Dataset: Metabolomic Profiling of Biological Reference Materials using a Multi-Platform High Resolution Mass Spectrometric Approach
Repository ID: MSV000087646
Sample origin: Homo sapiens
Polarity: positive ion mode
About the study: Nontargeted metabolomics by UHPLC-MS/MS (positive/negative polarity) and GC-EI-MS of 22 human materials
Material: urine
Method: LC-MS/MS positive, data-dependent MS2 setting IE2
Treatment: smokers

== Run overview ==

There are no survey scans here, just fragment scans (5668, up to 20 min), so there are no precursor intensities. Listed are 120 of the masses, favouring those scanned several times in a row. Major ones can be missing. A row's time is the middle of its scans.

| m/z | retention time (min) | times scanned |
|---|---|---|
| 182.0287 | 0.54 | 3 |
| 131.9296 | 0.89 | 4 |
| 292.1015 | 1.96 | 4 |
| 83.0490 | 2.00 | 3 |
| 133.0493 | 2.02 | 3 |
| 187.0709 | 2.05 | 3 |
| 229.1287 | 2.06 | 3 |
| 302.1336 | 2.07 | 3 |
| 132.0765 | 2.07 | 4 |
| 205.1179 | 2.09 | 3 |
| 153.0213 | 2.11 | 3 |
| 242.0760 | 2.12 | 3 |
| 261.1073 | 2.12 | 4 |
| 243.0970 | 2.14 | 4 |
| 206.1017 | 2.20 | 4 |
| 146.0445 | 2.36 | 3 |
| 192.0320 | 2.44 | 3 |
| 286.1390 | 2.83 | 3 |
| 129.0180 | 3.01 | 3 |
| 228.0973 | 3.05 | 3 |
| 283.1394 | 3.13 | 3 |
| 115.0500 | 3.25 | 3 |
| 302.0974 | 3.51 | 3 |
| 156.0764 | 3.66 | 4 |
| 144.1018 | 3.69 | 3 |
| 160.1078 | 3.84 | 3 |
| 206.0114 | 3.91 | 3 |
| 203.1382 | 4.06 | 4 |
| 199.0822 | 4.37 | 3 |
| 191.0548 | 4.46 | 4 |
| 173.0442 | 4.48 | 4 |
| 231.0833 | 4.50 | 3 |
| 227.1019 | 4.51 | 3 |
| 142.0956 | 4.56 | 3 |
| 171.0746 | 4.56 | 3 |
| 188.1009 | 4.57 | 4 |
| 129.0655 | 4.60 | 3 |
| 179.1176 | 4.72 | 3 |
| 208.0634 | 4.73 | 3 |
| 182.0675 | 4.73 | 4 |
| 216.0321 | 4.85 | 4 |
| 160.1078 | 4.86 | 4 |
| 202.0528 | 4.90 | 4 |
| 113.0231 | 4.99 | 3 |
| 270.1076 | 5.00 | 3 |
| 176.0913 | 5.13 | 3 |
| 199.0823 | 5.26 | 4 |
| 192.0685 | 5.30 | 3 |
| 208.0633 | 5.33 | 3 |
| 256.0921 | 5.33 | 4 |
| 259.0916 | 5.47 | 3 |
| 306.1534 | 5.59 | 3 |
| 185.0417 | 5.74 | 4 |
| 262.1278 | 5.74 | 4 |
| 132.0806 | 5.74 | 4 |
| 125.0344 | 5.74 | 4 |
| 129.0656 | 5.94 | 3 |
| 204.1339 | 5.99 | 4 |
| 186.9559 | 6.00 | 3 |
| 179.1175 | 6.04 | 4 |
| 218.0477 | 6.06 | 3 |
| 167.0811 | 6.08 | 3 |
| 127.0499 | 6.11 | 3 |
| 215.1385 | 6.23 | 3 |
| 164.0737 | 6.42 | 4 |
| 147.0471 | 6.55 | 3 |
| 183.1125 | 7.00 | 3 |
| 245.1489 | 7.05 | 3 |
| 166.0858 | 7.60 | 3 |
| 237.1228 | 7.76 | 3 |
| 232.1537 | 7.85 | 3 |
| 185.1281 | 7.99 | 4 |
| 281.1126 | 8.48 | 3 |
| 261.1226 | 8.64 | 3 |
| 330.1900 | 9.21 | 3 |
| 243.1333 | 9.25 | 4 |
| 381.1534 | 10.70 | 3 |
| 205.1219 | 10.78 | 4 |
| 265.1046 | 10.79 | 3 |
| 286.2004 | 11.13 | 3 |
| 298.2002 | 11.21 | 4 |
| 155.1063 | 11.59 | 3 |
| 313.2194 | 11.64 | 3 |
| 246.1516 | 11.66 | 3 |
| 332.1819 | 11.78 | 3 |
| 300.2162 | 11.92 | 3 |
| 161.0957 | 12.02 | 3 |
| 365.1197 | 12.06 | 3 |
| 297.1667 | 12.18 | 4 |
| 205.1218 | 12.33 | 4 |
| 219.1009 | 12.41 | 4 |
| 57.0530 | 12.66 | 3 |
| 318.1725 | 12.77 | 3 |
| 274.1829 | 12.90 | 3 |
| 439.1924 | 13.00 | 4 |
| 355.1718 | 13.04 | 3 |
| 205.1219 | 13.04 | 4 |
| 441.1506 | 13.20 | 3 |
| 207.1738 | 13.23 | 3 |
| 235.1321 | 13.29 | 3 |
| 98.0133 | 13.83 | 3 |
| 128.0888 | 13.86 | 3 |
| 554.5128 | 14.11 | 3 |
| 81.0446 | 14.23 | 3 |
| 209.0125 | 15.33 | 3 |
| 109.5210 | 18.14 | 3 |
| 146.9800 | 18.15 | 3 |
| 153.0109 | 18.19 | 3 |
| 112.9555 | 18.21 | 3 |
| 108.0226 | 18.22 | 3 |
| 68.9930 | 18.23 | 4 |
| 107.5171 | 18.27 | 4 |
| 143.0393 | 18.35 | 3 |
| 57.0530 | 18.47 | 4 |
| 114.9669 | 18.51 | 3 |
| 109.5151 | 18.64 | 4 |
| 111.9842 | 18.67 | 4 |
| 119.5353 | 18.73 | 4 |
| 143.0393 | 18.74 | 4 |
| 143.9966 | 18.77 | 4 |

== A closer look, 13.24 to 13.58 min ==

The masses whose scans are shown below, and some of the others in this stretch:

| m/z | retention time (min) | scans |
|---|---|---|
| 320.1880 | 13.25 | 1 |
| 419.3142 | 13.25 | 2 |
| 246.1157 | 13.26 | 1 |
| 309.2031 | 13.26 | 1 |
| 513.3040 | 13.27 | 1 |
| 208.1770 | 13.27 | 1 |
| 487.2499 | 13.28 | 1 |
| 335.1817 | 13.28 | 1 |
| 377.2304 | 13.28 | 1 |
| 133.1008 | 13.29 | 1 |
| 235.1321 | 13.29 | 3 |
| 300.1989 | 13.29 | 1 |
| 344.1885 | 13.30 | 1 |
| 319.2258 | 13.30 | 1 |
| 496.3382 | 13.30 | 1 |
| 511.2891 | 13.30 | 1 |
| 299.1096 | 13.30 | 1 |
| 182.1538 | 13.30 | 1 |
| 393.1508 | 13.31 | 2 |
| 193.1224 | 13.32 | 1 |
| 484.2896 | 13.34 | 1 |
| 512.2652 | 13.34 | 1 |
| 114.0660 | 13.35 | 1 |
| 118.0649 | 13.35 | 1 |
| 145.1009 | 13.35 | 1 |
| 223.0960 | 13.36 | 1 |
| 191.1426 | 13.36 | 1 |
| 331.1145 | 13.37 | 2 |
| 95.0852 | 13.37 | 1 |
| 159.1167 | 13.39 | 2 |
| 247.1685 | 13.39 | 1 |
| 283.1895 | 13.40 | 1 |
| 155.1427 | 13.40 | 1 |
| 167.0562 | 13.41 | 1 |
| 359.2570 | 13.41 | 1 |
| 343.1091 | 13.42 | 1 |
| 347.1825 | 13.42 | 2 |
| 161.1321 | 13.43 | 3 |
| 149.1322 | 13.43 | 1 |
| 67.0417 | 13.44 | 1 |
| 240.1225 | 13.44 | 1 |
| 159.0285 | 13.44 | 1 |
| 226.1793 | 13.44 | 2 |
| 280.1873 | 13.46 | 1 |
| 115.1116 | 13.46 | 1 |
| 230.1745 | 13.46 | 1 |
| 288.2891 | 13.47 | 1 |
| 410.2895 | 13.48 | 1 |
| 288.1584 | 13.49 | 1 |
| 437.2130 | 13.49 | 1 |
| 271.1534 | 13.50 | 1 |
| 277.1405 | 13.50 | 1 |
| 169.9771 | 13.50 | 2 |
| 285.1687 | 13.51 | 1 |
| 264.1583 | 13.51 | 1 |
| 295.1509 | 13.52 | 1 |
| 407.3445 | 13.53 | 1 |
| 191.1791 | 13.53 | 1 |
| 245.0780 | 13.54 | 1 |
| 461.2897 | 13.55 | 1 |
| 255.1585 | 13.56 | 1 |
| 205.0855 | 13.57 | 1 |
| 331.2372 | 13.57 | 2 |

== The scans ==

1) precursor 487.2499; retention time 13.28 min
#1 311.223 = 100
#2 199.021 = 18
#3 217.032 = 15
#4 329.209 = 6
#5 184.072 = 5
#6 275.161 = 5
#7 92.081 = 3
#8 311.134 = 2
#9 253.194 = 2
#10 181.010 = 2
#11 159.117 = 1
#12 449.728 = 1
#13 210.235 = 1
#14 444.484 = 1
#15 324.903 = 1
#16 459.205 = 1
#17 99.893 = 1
Ion formula probably C22H40NaO10+.

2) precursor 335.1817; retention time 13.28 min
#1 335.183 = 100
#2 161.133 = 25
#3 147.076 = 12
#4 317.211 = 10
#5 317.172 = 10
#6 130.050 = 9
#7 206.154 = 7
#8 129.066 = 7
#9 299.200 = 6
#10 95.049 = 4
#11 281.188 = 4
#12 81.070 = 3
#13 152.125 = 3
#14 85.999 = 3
Ion formula probably C17H28NaO5+. The call may need more than this one scan.

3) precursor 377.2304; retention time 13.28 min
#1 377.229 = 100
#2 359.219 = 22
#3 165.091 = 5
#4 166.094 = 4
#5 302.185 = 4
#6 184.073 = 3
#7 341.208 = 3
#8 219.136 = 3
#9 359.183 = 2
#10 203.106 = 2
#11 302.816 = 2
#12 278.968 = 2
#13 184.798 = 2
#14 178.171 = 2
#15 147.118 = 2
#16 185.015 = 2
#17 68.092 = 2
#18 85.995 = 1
Ion formula probably C20H34NaO5+. A better scan would help confirm this. (p = 0.76).
Assigned peaks:
  377.229 = C20H34NaO5+ (precursor)
  359.219 = C20H32NaO4+ (loss of H2O)
  302.185 = C17H27NaO3+•
  219.136 = C12H20NaO2+ (loss of C8H14O3)
  203.106 = C13H15O2+
  165.091 = C10H13O2+
Candidates for C20H34O5 [M+Na]+, with the chance of each:
  dinoprost, CCCCCC(O)C=CC1C(O)CC(O)C1CC=CCCCC(=O)O, p=19%
  something else, p=81%

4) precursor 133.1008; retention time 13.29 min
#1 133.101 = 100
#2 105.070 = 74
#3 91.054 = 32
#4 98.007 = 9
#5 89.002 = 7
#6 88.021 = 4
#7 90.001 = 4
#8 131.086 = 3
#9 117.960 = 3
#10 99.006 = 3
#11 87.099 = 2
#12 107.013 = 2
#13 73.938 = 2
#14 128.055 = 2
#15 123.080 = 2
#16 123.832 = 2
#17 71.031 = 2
C10H13+; most likely C10H14O as [M+H-H2O]+. No structure assigned. A better scan would help confirm this. (p = 0.89).
Assigned peaks:
  133.101 = C10H13+ (precursor)
  105.070 = C8H9+ (loss of C2H4)
  91.054 = C7H7+ (loss of C3H6)
Candidates for C10H14O [M+H-H2O]+, with the chance of each:
  4-tert-Butylphenol, CC(C)(C)c1ccc(O)cc1, p=12%
  p-Cymen-8-ol, Cc1ccc(C(C)(C)O)cc1, p=4%
  Cuminyl alcohol, CC(C)c1ccc(CO)cc1, p=3%
  something else, p=81%

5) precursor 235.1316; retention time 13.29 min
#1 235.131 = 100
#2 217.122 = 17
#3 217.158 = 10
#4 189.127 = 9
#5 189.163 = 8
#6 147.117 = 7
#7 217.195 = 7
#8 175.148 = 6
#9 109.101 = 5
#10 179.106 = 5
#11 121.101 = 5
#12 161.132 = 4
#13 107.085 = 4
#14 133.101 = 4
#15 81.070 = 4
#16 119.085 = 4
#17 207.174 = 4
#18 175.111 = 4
Mass differences fit CH2O2 to 189.127, C2H4O2 to 175.111, C2H2O3 to 161.132. Low-mass fragments fit 161.132 C12H17+, 147.117 C11H15+, 133.101 C10H13+, 121.101 C9H13+, 119.085 C9H11+, 109.101 C8H13+, 107.085 C8H11+, 81.070 C6H9+. Formula: undetermined. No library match.

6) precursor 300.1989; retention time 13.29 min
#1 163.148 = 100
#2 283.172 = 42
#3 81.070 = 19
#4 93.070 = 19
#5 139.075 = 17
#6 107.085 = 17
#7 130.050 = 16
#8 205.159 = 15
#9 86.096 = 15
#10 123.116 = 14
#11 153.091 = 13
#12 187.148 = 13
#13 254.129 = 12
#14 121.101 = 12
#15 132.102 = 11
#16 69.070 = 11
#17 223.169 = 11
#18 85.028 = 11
Composition C16H30NO2S+; not identified further. (p = 0.93).
Assigned peaks:
  283.172 = C16H27O2S+ (loss of NH3)
  223.169 = C14H23O2+ (loss of C2H7NS)
  205.159 = C14H21O+
  187.148 = C14H19+
  163.148 = C12H19+ (loss of C4H11NO2S)
  153.091 = C9H13O2+ (loss of C7H17NS)
  139.075 = C8H11O2+ (loss of C8H19NS)
  132.102 = C6H14NO2+ (loss of C10H16S)
  123.116 = C9H15+ (loss of C7H15NO2S)
  121.101 = C9H13+ (loss of C7H17NO2S)
  107.085 = C8H11+ (loss of C8H19NO2S)
  93.070 = C7H9+
  86.096 = C5H12N+
  85.028 = C4H5O2+
  81.070 = C6H9+
  69.070 = C5H9+

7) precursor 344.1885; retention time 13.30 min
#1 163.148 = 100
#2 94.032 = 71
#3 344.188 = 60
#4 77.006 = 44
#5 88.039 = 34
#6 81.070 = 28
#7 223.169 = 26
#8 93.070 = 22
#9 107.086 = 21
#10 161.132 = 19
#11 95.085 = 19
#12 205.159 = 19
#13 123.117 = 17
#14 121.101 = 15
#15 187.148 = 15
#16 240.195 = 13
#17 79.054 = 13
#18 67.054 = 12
C17H30NO4S+; most likely C17H29NO4S as [M+H]+. No structure assigned. (p = 0.82).
Assigned peaks:
  344.188 = C17H30NO4S+ (precursor)
  240.195 = C14H26NO2+ (loss of C3H4O2S)
  223.169 = C14H23O2+ (loss of C3H7NO2S)
  205.159 = C14H21O+ (loss of C3H9NO3S)
  187.148 = C14H19+
  163.148 = C12H19+ (loss of C5H11NO4S)
  161.132 = C12H17+ (loss of C5H13NO4S)
  123.117 = C9H15+
  121.101 = C9H13+
  107.086 = C8H11+
  95.085 = C7H11+
  94.032 = C2H8NOS+
  93.070 = C7H9+
  88.039 = C3H6NO2+
  81.070 = C6H9+
  79.054 = C6H7+
  77.006 = C2H5OS+
  67.054 = C5H7+

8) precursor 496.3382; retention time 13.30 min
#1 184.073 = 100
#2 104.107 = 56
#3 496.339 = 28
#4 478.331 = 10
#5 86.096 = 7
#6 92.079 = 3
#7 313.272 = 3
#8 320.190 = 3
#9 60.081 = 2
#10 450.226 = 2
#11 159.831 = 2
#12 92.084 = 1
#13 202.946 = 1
[M+H]+ of LPC 16:0, C24H50NO7P (rule-based lipid annotation). Branching and the place of the chain on the backbone are not determined.
Assigned peaks:
  496.339 = C24H51NO7P+ (precursor)
  184.073 = C5H15NO4P+
  104.107 = C5H14NO+
  86.096 = C5H12N+

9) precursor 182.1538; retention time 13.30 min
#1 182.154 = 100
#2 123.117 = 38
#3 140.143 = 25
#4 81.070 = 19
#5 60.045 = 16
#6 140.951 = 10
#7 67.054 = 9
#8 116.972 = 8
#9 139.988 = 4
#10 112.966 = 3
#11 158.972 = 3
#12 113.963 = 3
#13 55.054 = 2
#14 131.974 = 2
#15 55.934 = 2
C11H20NO+; most likely C11H19NO as [M+H]+. No structure assigned. (p = 0.97).
Assigned peaks:
  182.154 = C11H20NO+ (precursor)
  140.143 = C9H18N+ (loss of C2H2O)
  123.117 = C9H15+ (loss of C2H5NO)
  81.070 = C6H9+ (loss of C5H11NO)
  67.054 = C5H7+ (loss of C6H13NO)
  60.045 = C2H6NO+ (loss of C9H14)
  55.054 = C4H7+ (loss of C7H13NO)

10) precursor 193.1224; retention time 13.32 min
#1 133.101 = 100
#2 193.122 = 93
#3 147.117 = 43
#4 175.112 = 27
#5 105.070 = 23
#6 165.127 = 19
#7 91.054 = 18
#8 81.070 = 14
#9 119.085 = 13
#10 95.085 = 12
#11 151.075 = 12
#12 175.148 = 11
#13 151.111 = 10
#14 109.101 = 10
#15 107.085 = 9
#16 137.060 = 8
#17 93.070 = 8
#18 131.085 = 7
Composition C12H17O2+; not identified further. (p = 1.00).
Assigned peaks:
  193.122 = C12H17O2+ (precursor)
  175.112 = C12H15O+ (loss of H2O)
  165.127 = C11H17O+ (loss of CO)
  151.111 = C10H15O+ (loss of C2H2O)
  151.075 = C9H11O2+ (loss of C3H6)
  147.117 = C11H15+ (loss of CH2O2)
  137.060 = C8H9O2+ (loss of C4H8)
  133.101 = C10H13+ (loss of C2H4O2)
  131.085 = C10H11+ (loss of C2H6O2)
  119.085 = C9H11+ (loss of C3H6O2)
  109.101 = C8H13+ (loss of C4H4O2)
  107.085 = C8H11+ (loss of C4H6O2)
  105.070 = C8H9+ (loss of C4H8O2)
  95.085 = C7H11+ (loss of C5H6O2)
  93.070 = C7H9+ (loss of C5H8O2)
  91.054 = C7H7+ (loss of C5H10O2)
  81.070 = C6H9+ (loss of C6H8O2)

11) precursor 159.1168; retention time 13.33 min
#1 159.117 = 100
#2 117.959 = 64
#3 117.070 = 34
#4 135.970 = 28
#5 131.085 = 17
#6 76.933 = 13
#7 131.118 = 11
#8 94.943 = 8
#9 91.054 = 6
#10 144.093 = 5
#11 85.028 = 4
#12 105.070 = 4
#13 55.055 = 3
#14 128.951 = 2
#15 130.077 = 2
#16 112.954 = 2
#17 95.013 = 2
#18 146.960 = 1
Ion formula probably C12H15+.

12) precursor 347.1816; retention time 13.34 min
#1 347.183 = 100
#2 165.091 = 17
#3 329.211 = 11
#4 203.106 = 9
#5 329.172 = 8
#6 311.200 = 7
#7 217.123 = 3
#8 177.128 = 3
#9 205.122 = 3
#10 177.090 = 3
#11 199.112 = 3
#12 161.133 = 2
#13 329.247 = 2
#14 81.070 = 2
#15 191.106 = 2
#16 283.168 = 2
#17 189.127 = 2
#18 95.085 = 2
Ion formula probably C18H28NaO5+. This ion alone may not settle the call. (p = 0.53).
Assigned peaks:
  347.183 = C18H28NaO5+ (precursor)
  329.172 = C18H26NaO4+ (loss of H2O)
  217.123 = C14H17O2+
  205.122 = C13H17O2+ (loss of C5H11NaO3)
  203.106 = C13H15O2+
  191.106 = C12H15O2+ (loss of C6H13NaO3)
  189.127 = C13H17O+ (loss of C5H11NaO4)
  177.128 = C12H17O+ (loss of C6H11NaO4)
  177.090 = C11H13O2+ (loss of C7H15NaO3)
  165.091 = C10H13O2+ (loss of C8H15NaO3)
  161.133 = C12H17+ (loss of C6H11NaO5)
  95.085 = C7H11+
  81.070 = C6H9+

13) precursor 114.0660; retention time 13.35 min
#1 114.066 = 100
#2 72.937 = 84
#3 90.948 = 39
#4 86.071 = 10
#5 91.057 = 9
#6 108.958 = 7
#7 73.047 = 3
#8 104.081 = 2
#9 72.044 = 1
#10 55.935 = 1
Ion formula probably C4H8N3O+. The call may need more than this one scan. Much of the strong signal is not assigned to this ion.

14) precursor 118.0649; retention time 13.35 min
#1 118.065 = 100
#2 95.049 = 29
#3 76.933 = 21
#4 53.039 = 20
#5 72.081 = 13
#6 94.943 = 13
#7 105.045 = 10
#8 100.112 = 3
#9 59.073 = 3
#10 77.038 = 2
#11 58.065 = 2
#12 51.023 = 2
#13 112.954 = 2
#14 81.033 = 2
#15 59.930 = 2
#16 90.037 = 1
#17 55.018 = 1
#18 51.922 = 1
Composition C8H8N+; not identified further.

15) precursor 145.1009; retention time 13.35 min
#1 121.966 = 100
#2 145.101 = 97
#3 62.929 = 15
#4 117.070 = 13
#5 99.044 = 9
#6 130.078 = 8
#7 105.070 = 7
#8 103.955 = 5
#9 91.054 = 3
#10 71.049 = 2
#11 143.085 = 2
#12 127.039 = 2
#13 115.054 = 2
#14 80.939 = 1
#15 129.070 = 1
Ion formula probably C11H13+. May be an in-source fragment. Much of the strong signal is not assigned to this ion.

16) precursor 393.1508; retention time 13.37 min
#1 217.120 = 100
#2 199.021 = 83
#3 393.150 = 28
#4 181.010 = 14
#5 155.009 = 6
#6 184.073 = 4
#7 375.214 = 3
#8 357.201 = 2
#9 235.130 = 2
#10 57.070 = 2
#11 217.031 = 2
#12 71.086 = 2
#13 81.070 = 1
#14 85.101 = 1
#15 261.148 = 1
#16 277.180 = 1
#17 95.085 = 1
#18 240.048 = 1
C18H26NaO8+; most likely C18H26O8 as [M+Na]+. No structure assigned. (p = 0.99). Class: Organooxygen compounds.
Assigned peaks:
  393.150 = C18H26NaO8+ (precursor)
  217.120 = C12H18NaO2+ (loss of C6H8O6)
  199.021 = C6H8NaO6+ (loss of C12H18O2)
  181.010 = C6H6NaO5+

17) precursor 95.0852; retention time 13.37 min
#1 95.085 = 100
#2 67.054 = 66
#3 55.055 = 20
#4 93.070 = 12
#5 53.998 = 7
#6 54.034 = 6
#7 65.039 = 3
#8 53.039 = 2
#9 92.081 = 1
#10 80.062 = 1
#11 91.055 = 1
Composition C7H11+; not identified further. May be an in-source fragment. (p = 1.00).
Assigned peaks:
  95.085 = C7H11+ (precursor)
  67.054 = C5H7+ (loss of C2H4)
  65.039 = C5H5+ (loss of C2H6)
  55.055 = C4H7+ (loss of C3H4)

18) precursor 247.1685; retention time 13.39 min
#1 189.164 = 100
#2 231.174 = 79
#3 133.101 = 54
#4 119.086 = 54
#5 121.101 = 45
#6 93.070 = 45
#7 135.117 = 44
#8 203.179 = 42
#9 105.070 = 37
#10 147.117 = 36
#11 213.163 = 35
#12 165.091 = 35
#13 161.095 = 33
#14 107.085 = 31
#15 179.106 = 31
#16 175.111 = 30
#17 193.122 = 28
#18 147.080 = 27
Composition C16H23O2+; not identified further. (p = 0.92).
Assigned peaks:
  203.179 = C15H23+ (loss of CO2)
  193.122 = C12H17O2+ (loss of C4H6)
  189.164 = C14H21+ (loss of C2H2O2)
  179.106 = C11H15O2+ (loss of C5H8)
  175.111 = C12H15O+ (loss of C4H8O)
  165.091 = C10H13O2+ (loss of C6H10)
  161.095 = C11H13O+ (loss of C5H10O)
  147.117 = C11H15+ (loss of C5H8O2)
  147.080 = C10H11O+ (loss of C6H12O)
  135.117 = C10H15+ (loss of C6H8O2)
  133.101 = C10H13+ (loss of C6H10O2)
  121.101 = C9H13+ (loss of C7H10O2)
  119.086 = C9H11+ (loss of C7H12O2)
  107.085 = C8H11+ (loss of C8H12O2)
  105.070 = C8H9+ (loss of C8H14O2)
  93.070 = C7H9+ (loss of C9H14O2)

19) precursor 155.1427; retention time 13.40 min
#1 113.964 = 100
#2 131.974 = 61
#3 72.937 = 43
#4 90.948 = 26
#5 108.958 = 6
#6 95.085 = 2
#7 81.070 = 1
C10H19O+; most likely C10H18O as [M+H]+. No structure assigned. Much of the strong signal is not assigned to this ion.

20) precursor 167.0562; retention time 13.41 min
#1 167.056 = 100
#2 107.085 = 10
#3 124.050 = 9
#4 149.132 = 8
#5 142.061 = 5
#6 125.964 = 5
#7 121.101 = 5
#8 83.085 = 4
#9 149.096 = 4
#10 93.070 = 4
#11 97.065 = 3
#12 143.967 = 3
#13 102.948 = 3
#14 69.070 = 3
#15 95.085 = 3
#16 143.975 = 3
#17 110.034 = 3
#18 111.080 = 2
Ion formula probably C6H7N4O2+. The call may need more than this one scan.

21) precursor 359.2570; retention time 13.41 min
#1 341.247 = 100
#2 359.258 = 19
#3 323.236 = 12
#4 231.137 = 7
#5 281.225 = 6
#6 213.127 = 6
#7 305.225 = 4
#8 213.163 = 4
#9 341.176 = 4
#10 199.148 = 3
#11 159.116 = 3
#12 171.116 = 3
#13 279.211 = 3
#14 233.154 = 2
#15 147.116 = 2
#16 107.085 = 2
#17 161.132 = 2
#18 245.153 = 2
Composition C23H35O3+; not identified further. (p = 1.00). Class: Steroids and steroid derivatives.
Assigned peaks:
  359.258 = C23H35O3+ (precursor)
  341.247 = C23H33O2+ (loss of H2O)
  323.236 = C23H31O+ (loss of 2 H2O)
  281.225 = C21H29+ (loss of C2H6O3)
  231.137 = C15H19O2+ (loss of C8H16O)
  213.127 = C15H17O+ (loss of C8H18O2)

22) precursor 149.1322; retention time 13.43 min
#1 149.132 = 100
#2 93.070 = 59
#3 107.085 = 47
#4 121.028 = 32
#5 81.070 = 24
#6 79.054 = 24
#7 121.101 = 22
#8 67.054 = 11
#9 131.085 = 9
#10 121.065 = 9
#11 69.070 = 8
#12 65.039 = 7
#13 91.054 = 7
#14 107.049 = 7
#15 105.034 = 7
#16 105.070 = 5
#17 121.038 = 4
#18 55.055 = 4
Composition C11H17+; not identified further. (p = 1.00).
Assigned peaks:
  149.132 = C11H17+ (precursor)
  121.101 = C9H13+ (loss of C2H4)
  107.085 = C8H11+ (loss of C3H6)
  105.070 = C8H9+ (loss of C3H8)
  93.070 = C7H9+ (loss of C4H8)
  91.054 = C7H7+ (loss of C4H10)
  81.070 = C6H9+ (loss of C5H8)
  79.054 = C6H7+ (loss of C5H10)
  69.070 = C5H9+ (loss of C6H8)
  67.054 = C5H7+ (loss of C6H10)
  65.039 = C5H5+ (loss of C6H12)
  55.055 = C4H7+ (loss of C7H10)

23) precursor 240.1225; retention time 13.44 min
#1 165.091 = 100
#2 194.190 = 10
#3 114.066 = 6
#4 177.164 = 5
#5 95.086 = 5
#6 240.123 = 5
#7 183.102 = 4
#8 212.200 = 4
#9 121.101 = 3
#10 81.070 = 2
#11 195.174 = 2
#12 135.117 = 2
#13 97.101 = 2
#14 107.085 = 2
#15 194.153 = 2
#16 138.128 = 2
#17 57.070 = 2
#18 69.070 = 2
Composition C12H18NO4+; not identified further. (p = 0.97).
Assigned peaks:
  240.123 = C12H18NO4+ (precursor)
  183.102 = C10H15O3+ (loss of C2H3NO)
  165.091 = C10H13O2+ (loss of C2H5NO2)
  95.086 = C7H11+ (loss of C5H7NO4)

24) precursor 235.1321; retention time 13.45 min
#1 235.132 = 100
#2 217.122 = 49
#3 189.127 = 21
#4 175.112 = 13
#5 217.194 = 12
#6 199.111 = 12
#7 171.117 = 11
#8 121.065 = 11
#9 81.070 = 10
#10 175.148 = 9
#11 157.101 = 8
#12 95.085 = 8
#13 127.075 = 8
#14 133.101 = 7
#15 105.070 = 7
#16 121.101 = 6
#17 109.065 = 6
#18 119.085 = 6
Composition C14H19O3+; not identified further. (p = 1.00).
Assigned peaks:
  235.132 = C14H19O3+ (precursor)
  217.122 = C14H17O2+ (loss of H2O)
  199.111 = C14H15O+ (loss of 2 H2O)
  189.127 = C13H17O+ (loss of CH2O2)
  175.112 = C12H15O+ (loss of C2H4O2)
  171.117 = C13H15+ (loss of CH2O2 + H2O)
  157.101 = C12H13+ (loss of C2H6O3)
  133.101 = C10H13+ (loss of C4H6O3)
  127.075 = C7H11O2+ (loss of C7H8O)
  121.101 = C9H13+ (loss of C5H6O3)
  121.065 = C8H9O+ (loss of C6H10O2)
  119.085 = C9H11+ (loss of C5H8O3)
  109.065 = C7H9O+ (loss of C7H10O2)
  105.070 = C8H9+ (loss of C6H10O3)
  95.085 = C7H11+ (loss of C7H8O3)
  81.070 = C6H9+ (loss of C8H10O3)

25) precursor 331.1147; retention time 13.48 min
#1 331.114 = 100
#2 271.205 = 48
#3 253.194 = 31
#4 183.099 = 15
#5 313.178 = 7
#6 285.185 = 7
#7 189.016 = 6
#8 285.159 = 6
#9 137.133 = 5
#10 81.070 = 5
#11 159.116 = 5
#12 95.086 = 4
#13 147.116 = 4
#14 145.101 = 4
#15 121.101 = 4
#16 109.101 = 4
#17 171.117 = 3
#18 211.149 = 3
Composition C16H20NaO6+; not identified further. This ion alone may not settle the call.

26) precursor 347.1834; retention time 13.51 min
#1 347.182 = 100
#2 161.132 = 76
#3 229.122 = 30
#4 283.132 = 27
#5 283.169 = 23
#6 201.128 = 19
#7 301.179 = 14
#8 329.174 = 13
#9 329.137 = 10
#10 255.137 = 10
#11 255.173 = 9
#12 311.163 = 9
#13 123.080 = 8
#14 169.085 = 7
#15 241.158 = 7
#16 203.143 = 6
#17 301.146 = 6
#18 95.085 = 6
Mass differences fit H2O to 329.174, 2 H2O to 311.163. Ranked ion formulas (unconfirmed): C20H27O5+ 0.87. Assuming C20H27O5+: fragment formulas: 329.174 C20H25O4+, 311.163 C20H23O3+, 301.179 C19H25O3+, 283.169 C19H23O2+, 283.132 C18H19O3+, 255.137 C17H19O2+, 241.158 C17H21O+, 229.122 C15H17O2+, 203.143 C14H19O+, 201.128 C14H17O+, 169.085 C9H13O3+, 161.132 C12H17+, 123.080 C8H11O+, 95.085 C7H11+. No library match.

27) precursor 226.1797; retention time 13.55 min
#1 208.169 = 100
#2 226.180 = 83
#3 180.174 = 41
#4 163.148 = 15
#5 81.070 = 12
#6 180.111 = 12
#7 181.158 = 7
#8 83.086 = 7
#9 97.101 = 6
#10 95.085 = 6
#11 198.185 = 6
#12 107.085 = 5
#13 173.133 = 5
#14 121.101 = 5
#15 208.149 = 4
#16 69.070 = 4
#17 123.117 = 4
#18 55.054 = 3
Composition C13H24NO2+; not identified further. (p = 0.99).
Assigned peaks:
  226.180 = C13H24NO2+ (precursor)
  208.169 = C13H22NO+ (loss of H2O)
  198.185 = C12H24NO+ (loss of CO)
  181.158 = C12H21O+ (loss of CH3NO)
  180.174 = C12H22N+ (loss of CH2O2)
  173.133 = C13H17+ (loss of 2 H2O + NH3)
  163.148 = C12H19+ (loss of CH5NO2)
  121.101 = C9H13+ (loss of C4H11NO2)
  107.085 = C8H11+ (loss of C5H13NO2)
  97.101 = C7H13+ (loss of C6H11NO2)
  95.085 = C7H11+ (loss of C6H13NO2)
  83.086 = C6H11+ (loss of C7H13NO2)
  81.070 = C6H9+ (loss of C7H15NO2)
  69.070 = C5H9+ (loss of C8H15NO2)

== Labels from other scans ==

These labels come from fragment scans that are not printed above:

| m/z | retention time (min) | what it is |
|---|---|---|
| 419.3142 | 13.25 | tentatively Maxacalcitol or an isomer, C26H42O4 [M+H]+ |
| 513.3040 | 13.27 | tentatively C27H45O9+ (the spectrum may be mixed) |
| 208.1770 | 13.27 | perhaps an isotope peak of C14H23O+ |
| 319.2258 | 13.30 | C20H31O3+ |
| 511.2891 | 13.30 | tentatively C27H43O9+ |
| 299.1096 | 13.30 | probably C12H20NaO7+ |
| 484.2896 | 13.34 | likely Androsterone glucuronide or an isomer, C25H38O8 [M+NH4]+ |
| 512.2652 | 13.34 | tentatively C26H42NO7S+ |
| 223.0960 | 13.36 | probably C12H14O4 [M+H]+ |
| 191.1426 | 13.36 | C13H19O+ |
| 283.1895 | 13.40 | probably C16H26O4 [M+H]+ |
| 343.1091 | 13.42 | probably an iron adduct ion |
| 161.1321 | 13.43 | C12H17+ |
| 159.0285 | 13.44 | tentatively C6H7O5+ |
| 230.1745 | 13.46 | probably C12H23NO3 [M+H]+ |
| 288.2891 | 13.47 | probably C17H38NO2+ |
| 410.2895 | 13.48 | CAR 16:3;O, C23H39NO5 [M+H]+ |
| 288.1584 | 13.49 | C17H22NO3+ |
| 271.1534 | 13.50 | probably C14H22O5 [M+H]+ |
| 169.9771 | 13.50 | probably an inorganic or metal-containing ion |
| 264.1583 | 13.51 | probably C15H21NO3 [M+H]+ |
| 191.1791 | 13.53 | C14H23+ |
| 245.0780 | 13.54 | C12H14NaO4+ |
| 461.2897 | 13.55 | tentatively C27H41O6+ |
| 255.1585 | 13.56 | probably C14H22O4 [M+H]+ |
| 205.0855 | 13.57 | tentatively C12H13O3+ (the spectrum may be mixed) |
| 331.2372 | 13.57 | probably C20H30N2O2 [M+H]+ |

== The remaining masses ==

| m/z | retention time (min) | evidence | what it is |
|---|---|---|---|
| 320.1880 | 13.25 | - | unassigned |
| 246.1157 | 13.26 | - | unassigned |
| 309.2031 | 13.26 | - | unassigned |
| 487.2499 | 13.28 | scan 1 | tentatively C22H40NaO10+ |
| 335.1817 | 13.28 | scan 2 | tentatively C17H28NaO5+ |
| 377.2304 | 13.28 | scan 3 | tentatively C20H34NaO5+ |
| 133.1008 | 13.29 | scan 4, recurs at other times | probably C10H14O [M+H-H2O]+ (perhaps background, or a peak's tail) |
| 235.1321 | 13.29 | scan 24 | C14H19O3+ |
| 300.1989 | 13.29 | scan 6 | C16H30NO2S+ |
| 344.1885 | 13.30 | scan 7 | probably C17H29NO4S [M+H]+ |
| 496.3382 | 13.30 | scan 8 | LPC 16:0, C24H50NO7P [M+H]+ |
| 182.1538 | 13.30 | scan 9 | probably C11H19NO [M+H]+ |
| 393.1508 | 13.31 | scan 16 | probably C18H26O8 [M+Na]+ |
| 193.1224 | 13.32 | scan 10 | C12H17O2+ |
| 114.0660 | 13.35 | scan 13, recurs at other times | tentatively C4H8N3O+ (the spectrum may be mixed) (perhaps background, or a peak's tail) |
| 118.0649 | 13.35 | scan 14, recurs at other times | probably C8H8N+ (perhaps background, or a peak's tail) |
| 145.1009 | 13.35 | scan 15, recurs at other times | tentatively C11H13+ (the spectrum may be mixed) (perhaps background, or a peak's tail) |
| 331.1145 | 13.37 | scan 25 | probably C16H20NaO6+ |
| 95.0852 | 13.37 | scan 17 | C7H11+ |
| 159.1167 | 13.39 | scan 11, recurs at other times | tentatively C12H15+ (perhaps background, or a peak's tail) |
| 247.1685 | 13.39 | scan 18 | C16H23O2+ |
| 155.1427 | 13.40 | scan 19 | probably C10H18O [M+H]+ (the spectrum may be mixed) |
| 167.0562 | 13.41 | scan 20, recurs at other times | tentatively C6H7N4O2+ (perhaps background, or a peak's tail) |
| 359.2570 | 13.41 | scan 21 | C23H35O3+ |
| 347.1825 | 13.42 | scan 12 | tentatively C18H28NaO5+ |
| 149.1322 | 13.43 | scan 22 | C11H17+ |
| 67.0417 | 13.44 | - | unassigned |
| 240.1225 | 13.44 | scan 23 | C12H18NO4+ |
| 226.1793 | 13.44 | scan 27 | C13H24NO2+ |
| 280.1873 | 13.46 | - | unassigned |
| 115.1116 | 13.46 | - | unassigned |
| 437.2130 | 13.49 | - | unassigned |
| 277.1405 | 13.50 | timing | probably [M+Na]+ of the molecule that gives 255.1585 (C14H22O4) |
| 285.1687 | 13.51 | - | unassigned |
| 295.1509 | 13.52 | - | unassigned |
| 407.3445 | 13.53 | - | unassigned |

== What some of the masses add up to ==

- At 13.56 min, 2 masses probably come from one molecule, C14H22O4: 255.1585 [M+H]+ and 277.1405 [M+Na]+.